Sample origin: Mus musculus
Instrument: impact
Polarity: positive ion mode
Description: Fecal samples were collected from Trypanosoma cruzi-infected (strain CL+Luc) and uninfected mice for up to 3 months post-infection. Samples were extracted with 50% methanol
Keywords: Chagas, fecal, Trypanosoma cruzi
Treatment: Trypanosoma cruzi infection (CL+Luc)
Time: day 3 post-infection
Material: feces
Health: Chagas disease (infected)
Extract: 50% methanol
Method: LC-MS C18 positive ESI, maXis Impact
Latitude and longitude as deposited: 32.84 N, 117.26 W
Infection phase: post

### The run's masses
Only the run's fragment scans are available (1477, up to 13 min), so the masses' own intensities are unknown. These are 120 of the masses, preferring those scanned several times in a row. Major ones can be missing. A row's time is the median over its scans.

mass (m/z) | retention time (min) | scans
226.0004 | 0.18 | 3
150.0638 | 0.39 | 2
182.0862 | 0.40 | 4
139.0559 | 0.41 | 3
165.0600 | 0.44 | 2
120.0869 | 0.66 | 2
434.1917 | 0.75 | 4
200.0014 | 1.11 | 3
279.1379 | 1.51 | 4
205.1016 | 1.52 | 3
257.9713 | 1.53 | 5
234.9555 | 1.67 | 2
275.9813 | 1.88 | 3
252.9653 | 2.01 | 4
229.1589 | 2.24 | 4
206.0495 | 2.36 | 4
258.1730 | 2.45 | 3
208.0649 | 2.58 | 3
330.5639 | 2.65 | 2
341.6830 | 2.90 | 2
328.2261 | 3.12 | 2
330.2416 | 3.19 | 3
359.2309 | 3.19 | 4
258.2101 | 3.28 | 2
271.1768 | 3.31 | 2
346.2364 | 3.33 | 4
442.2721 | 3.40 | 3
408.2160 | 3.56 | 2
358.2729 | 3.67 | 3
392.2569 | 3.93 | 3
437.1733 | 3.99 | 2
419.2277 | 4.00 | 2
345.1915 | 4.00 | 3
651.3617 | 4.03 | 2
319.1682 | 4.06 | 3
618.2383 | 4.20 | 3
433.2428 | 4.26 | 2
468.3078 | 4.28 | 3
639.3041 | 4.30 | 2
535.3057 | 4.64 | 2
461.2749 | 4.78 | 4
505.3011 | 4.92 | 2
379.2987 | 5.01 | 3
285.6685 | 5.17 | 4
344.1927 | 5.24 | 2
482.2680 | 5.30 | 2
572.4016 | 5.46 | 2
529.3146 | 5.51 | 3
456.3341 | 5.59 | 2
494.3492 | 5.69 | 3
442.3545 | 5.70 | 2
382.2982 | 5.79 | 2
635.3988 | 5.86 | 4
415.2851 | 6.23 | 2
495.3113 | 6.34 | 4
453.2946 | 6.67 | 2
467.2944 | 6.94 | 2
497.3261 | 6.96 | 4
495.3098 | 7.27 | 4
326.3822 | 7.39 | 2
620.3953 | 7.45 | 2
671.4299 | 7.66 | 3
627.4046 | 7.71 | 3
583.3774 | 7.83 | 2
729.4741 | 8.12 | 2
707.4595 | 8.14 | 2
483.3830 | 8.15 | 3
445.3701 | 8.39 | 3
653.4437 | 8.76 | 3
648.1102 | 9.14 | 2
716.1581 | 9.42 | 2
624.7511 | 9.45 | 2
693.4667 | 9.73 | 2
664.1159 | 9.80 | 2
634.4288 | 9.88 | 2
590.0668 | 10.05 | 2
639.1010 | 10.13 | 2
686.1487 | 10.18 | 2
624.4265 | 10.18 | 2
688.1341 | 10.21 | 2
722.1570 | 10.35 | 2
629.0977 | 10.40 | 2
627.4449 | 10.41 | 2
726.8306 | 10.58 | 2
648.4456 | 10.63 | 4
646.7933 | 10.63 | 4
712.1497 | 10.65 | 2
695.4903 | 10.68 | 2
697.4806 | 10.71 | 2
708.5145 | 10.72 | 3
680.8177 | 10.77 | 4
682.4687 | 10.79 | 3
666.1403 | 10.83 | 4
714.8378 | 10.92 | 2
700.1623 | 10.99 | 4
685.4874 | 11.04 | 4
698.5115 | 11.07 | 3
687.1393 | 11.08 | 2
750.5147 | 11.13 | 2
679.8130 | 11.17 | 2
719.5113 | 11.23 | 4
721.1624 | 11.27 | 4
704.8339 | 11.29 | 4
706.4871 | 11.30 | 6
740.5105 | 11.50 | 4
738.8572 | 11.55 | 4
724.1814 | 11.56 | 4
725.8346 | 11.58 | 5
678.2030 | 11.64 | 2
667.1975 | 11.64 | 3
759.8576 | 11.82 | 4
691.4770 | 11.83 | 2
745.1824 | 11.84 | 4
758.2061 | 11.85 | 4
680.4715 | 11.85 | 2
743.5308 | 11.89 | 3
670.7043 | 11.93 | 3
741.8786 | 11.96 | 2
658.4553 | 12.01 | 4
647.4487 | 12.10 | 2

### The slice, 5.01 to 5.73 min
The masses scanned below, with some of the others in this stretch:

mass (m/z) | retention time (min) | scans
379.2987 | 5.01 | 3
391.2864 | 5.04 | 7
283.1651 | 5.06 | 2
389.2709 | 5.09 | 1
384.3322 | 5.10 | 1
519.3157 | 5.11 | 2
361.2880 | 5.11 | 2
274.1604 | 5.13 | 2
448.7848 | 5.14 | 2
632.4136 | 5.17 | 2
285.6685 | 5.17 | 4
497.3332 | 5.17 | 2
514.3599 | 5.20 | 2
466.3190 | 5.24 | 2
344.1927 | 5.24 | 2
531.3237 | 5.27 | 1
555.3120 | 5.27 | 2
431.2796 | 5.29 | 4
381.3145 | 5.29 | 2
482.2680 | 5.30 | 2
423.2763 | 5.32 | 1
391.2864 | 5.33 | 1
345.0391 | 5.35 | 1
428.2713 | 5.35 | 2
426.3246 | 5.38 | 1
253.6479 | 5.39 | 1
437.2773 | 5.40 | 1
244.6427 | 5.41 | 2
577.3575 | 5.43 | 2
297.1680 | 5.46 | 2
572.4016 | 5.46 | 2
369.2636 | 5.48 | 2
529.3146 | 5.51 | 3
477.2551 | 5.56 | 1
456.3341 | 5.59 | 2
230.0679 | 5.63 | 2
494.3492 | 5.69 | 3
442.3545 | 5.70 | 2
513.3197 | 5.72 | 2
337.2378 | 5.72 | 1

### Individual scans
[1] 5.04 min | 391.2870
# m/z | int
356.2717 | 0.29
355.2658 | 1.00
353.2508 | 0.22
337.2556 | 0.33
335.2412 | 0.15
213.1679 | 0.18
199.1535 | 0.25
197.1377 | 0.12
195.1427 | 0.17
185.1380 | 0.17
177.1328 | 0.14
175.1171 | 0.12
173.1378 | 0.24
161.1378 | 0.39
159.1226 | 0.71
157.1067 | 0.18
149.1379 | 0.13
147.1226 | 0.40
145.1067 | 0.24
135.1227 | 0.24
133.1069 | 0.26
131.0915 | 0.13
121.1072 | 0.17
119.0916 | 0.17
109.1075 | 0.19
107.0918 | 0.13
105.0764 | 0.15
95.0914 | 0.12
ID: Ion formula C24H39O4+; adduct and structure open. This scan alone may not settle the call. Much of the strong signal is not assigned to this ion.

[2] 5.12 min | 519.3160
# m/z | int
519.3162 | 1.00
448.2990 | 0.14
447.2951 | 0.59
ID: C24H48NaO10+; most likely C24H48O10 as [M+Na]+. No structure assigned. (p = 0.85).
Chance of each structure for C24H48O10 [M+Na]+:
CC(O)COC(C)COC(C)COC(C)COC(C)COC(C)COC(C)COCCC(=O)O 22%
CC(O)COC(C)COC(C)COC(C)COC(C)COC(C)COC(C)COC(C)C(=O)O (in silico) 4%
CCCCCCCOCCOCCOCCOCCOCCOCCOCCOCCC(=O)O 3%
CC(CO)OCC(C)OCC(C)OCC(C)OCC(C)OCC(C)OCC(C)OCCC(=O)O (in silico) 3%
something else 68%

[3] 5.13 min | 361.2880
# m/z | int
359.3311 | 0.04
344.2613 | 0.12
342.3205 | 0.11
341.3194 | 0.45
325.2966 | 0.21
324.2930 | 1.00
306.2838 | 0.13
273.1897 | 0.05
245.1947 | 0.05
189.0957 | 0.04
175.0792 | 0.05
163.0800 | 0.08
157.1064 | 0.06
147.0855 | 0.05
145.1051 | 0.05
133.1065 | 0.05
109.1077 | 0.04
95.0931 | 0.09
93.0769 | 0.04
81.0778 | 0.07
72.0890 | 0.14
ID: Tentative composition C22H37N2O2+. This scan alone may not settle the call. Much of the strong signal is not assigned to this ion.

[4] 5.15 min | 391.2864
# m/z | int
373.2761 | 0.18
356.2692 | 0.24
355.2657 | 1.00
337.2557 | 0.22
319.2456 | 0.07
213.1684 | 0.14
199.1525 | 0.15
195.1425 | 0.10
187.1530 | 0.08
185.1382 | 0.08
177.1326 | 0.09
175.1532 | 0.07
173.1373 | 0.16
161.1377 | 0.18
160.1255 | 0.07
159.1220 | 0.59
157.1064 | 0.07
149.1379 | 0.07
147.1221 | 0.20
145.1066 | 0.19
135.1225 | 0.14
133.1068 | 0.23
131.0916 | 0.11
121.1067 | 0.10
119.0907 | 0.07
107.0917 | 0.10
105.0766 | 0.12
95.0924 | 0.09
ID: Ion formula C24H39O4+; adduct and structure open. This scan alone may not settle the call. Much of the strong signal is not assigned to this ion.

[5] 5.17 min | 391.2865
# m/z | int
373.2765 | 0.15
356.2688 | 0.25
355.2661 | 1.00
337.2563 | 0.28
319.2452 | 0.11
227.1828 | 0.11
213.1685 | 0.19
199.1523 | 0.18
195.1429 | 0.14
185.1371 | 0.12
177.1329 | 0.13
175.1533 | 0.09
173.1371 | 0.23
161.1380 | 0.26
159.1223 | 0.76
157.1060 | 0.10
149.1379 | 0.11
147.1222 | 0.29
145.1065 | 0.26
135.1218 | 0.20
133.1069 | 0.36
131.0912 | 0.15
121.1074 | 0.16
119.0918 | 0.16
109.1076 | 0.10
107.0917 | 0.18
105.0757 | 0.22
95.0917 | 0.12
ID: Ion formula C24H39O4+; adduct and structure open. This scan alone may not settle the call. Much of the strong signal is not assigned to this ion.

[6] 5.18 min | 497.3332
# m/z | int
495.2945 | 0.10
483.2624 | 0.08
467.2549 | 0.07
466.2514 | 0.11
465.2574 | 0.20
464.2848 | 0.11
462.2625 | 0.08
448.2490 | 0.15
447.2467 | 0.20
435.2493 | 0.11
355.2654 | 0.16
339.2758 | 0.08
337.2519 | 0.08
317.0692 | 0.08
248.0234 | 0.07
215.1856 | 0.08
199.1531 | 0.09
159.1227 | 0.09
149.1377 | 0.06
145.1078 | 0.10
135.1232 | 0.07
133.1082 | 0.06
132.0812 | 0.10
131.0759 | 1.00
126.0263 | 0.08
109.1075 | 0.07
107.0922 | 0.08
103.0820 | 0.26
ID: Appears at about the same time as scan 2, and the two masses fit one molecule, C24H48O10, as [M+Na]+ there and [M+H]+ here. That would make the ion C24H49O10+.

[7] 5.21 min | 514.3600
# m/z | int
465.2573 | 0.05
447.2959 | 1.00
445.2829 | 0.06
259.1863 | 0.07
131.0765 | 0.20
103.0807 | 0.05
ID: C24H52NO10+; most likely C24H48O10 as [M+NH4]+. No structure assigned. This scan alone may not settle the call. (p = 0.72).
Chance of each structure for C24H48O10 [M+NH4]+:
CC(O)COC(C)COC(C)COC(C)COC(C)COC(C)COC(C)COC(C)C(=O)O (in silico) 13%
something else 87%
Peak formulas, by exact mass:
447.2959: C23H43O8+

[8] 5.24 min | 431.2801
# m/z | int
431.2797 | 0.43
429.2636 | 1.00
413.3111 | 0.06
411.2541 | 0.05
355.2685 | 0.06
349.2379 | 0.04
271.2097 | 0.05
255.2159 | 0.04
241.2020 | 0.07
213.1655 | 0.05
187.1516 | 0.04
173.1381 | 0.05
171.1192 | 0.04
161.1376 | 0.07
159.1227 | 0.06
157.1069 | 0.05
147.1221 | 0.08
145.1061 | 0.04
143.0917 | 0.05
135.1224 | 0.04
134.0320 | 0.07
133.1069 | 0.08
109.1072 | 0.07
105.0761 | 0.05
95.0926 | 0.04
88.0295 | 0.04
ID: Tentative composition C24H40NaO5+.

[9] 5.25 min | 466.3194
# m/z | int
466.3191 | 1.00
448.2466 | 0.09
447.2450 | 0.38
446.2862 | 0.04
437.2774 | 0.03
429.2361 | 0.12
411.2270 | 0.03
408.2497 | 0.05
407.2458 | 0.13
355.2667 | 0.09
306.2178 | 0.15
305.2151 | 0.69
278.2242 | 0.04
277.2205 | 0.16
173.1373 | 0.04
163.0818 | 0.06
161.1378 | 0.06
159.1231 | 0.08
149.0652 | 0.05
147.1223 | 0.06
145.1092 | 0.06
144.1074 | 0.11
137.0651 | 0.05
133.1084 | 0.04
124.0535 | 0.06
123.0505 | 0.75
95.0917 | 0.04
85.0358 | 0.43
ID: Ion formula C26H44NO6+; adduct and structure open.

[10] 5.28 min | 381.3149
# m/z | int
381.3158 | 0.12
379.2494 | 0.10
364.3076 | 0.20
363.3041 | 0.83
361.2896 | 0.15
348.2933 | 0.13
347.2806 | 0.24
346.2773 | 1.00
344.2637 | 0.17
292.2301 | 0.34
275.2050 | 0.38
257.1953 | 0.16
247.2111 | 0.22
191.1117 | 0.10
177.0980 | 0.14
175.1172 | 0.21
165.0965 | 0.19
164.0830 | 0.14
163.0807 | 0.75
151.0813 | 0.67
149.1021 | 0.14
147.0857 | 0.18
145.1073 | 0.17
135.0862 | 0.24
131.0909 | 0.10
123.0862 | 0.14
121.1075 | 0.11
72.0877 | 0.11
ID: Tentative composition C22H41N2O3+. This scan alone may not settle the call. Much of the strong signal is not assigned to this ion.

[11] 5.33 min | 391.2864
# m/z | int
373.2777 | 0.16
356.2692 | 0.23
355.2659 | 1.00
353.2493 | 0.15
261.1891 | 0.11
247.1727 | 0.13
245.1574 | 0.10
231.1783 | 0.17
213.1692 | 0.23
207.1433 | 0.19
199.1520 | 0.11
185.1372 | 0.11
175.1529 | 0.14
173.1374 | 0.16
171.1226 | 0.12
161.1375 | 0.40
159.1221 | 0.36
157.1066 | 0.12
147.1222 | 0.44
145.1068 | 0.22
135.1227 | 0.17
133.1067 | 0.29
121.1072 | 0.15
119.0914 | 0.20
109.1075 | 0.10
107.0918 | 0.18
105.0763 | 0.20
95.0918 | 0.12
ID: Ion formula C24H39O4+; adduct and structure open. This scan alone may not settle the call. Much of the strong signal is not assigned to this ion.

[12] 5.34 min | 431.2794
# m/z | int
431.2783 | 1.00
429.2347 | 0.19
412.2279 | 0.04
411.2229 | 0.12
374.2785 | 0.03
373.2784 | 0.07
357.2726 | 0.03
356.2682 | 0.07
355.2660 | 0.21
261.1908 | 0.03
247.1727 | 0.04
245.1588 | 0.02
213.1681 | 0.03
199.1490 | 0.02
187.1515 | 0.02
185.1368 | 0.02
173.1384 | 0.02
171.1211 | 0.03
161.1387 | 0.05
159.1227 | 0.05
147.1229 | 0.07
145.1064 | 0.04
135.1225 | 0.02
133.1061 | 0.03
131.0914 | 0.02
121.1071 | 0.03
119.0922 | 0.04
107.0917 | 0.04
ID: Ion formula C24H40NaO5+; adduct and structure open.

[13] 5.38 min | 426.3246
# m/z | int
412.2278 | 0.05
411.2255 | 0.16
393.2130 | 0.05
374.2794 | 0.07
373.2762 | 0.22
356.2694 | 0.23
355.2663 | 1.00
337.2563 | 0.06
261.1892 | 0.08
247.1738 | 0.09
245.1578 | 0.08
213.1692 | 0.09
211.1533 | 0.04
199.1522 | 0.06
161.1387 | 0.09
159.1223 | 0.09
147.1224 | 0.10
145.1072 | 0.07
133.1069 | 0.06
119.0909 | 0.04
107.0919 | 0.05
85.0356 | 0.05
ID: [M+NH4]+ of C24H40O5; a weak lead is cholic acid, CC(CCC(=O)O)C1CCC2C3C(O)CC4CC(O)CCC4(C)C3CC(O)C12C or something close to it. This scan alone may not settle the call. (p = 0.59).
Chance of each structure for C24H40O5 [M+NH4]+:
cholic acid, CC(CCC(=O)O)C1CCC2C3C(O)CC4CC(O)CCC4(C)C3CC(O)C12C 8%
1,3,12-Trihydroxycholan-24-oic acid, CC(CCC(=O)O)C1CCC2C3CCC4CC(O)CC(O)C4(C)C3CC(O)C12C 4%
CC(CCC(=O)O)C1CC(O)C2C3CCC4CC(O)CCC4(C)C3C(O)CC12C 3%
something else 85%
Peak formulas, by exact mass:
373.2762: C24H37O3+ (loss of 2 H2O + NH3)
355.2663: C24H35O2+
337.2563: C24H33O+

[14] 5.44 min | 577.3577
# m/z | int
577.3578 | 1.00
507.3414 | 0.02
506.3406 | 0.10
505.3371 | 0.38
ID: C27H54NaO11+; most likely C27H54O11 as [M+Na]+. No structure assigned. This ion alone may not settle the call. (p = 0.86)

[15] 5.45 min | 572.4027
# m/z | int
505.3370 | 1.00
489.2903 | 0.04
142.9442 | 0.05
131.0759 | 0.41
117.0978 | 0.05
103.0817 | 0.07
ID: Appears at about the same time as scan 14, and the two masses fit one molecule, C27H54O11, as [M+Na]+ there and [M+NH4]+ here. So this ion is probably C27H58NO11+.
Chance of each structure for C27H54O11 [M+NH4]+:
CC(O)COC(C)COC(C)COC(C)COC(C)COC(C)COC(C)COC(C)COC(C)C(=O)O (in silico) 19%
CC(O)COC(C)COC(C)COC(C)C(=O)OC(C)COC(C)COC(C)COC(C)COC(C)CO 6%
CC(O)COC(C)COC(C)COC(C)COC(C)COC(C)COC(C)COC(C)COCCC(=O)O 3%
something else 72%
Peak formulas, by exact mass:
505.3370: C26H49O9+

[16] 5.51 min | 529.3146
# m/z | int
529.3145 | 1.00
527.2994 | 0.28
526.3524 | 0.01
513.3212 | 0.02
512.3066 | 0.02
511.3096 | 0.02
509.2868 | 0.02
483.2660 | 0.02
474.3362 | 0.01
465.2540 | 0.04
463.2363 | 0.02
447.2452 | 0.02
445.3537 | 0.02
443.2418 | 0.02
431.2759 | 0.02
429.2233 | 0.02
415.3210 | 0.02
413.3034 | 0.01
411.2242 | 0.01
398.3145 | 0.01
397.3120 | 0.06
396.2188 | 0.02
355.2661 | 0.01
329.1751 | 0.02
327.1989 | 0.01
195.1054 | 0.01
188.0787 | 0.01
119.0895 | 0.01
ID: Tentative composition C29H46NaO7+. This scan alone may not settle the call.

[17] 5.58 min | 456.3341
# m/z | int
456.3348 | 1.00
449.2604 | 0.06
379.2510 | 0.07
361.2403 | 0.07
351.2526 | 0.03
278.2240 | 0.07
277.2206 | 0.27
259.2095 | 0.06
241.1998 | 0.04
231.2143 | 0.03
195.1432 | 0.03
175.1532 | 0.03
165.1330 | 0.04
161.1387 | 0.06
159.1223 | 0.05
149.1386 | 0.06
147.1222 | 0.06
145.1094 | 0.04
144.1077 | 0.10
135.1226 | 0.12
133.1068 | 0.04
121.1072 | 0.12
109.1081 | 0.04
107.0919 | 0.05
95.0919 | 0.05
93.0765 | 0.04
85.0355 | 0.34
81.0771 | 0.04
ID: Tentative composition C25H46NO6+.

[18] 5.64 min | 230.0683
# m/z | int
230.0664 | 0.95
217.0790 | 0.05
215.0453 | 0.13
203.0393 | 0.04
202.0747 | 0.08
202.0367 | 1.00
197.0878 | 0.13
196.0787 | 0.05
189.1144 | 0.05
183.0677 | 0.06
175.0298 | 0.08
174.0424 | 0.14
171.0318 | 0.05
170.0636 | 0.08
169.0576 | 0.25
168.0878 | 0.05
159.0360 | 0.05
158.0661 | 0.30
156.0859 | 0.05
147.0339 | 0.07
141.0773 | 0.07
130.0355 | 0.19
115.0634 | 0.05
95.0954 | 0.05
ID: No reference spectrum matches. Formula candidates: C10H16NOS2+, score 0.24; C9H12NO6+, score 0.15. Neutral losses: C2H4 to 202.0367.

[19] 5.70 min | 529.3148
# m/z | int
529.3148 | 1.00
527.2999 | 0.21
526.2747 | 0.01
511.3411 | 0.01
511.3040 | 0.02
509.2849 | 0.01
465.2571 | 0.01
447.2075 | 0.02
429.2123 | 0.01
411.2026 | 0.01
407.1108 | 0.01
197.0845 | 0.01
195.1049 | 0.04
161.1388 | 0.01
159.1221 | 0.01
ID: Tentative composition C29H46NaO7+. This scan alone may not settle the call.

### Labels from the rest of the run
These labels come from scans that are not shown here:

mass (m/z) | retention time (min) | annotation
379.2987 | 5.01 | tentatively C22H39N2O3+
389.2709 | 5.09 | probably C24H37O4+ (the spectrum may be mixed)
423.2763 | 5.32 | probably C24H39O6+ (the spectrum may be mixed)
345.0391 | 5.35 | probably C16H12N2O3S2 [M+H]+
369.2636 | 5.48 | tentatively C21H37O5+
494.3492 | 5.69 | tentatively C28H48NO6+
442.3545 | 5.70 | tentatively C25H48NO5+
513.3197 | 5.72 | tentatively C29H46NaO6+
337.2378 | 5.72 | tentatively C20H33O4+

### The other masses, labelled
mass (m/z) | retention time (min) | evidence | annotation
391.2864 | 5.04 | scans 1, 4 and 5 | probably C24H39O4+ (the spectrum may be mixed)
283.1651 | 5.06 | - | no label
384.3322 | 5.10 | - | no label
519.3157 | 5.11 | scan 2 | probably C24H48O10 [M+Na]+
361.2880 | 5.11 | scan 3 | tentatively C22H37N2O2+ (the spectrum may be mixed)
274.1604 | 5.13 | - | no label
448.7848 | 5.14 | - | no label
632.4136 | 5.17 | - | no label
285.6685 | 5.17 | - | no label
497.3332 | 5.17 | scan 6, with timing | probably [M+H]+ of the molecule that gives 514.3599 (C24H48O10)
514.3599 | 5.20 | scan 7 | probably C24H48O10 [M+NH4]+
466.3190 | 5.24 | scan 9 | probably C26H44NO6+
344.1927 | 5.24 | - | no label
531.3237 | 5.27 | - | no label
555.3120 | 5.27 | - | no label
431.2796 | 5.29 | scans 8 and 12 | tentatively C24H40NaO5+
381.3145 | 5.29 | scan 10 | tentatively C22H41N2O3+ (the spectrum may be mixed)
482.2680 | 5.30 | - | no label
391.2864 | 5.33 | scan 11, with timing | probably [M+H-H2O]+ of the molecule that gives 426.3246 (tentatively cholic acid or an isomer)
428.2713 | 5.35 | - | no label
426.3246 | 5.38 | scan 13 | tentatively cholic acid or an isomer, C24H40O5 [M+NH4]+
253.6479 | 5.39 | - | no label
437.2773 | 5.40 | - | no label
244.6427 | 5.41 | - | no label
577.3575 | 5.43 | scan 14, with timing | probably [M+Na]+ of the molecule that gives 572.4016 (C27H54O11)
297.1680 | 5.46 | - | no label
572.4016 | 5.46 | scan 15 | probably C27H54O11 [M+NH4]+
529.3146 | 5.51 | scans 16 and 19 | tentatively C29H46NaO7+
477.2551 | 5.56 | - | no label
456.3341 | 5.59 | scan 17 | tentatively C25H46NO6+
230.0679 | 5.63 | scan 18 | no label

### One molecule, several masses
- At 5.20 min, 2 masses probably come from one molecule, C24H48O10: 514.3599 [M+NH4]+ and 497.3332 [M+H]+.
- At 5.38 min, 2 masses probably come from one molecule, tentatively cholic acid or an isomer (C24H40O5): 426.3246 [M+NH4]+ and 391.2864 [M+H-H2O]+.
- At 5.46 min, 2 masses probably come from one molecule, C27H54O11: 572.4016 [M+NH4]+ and 577.3575 [M+Na]+.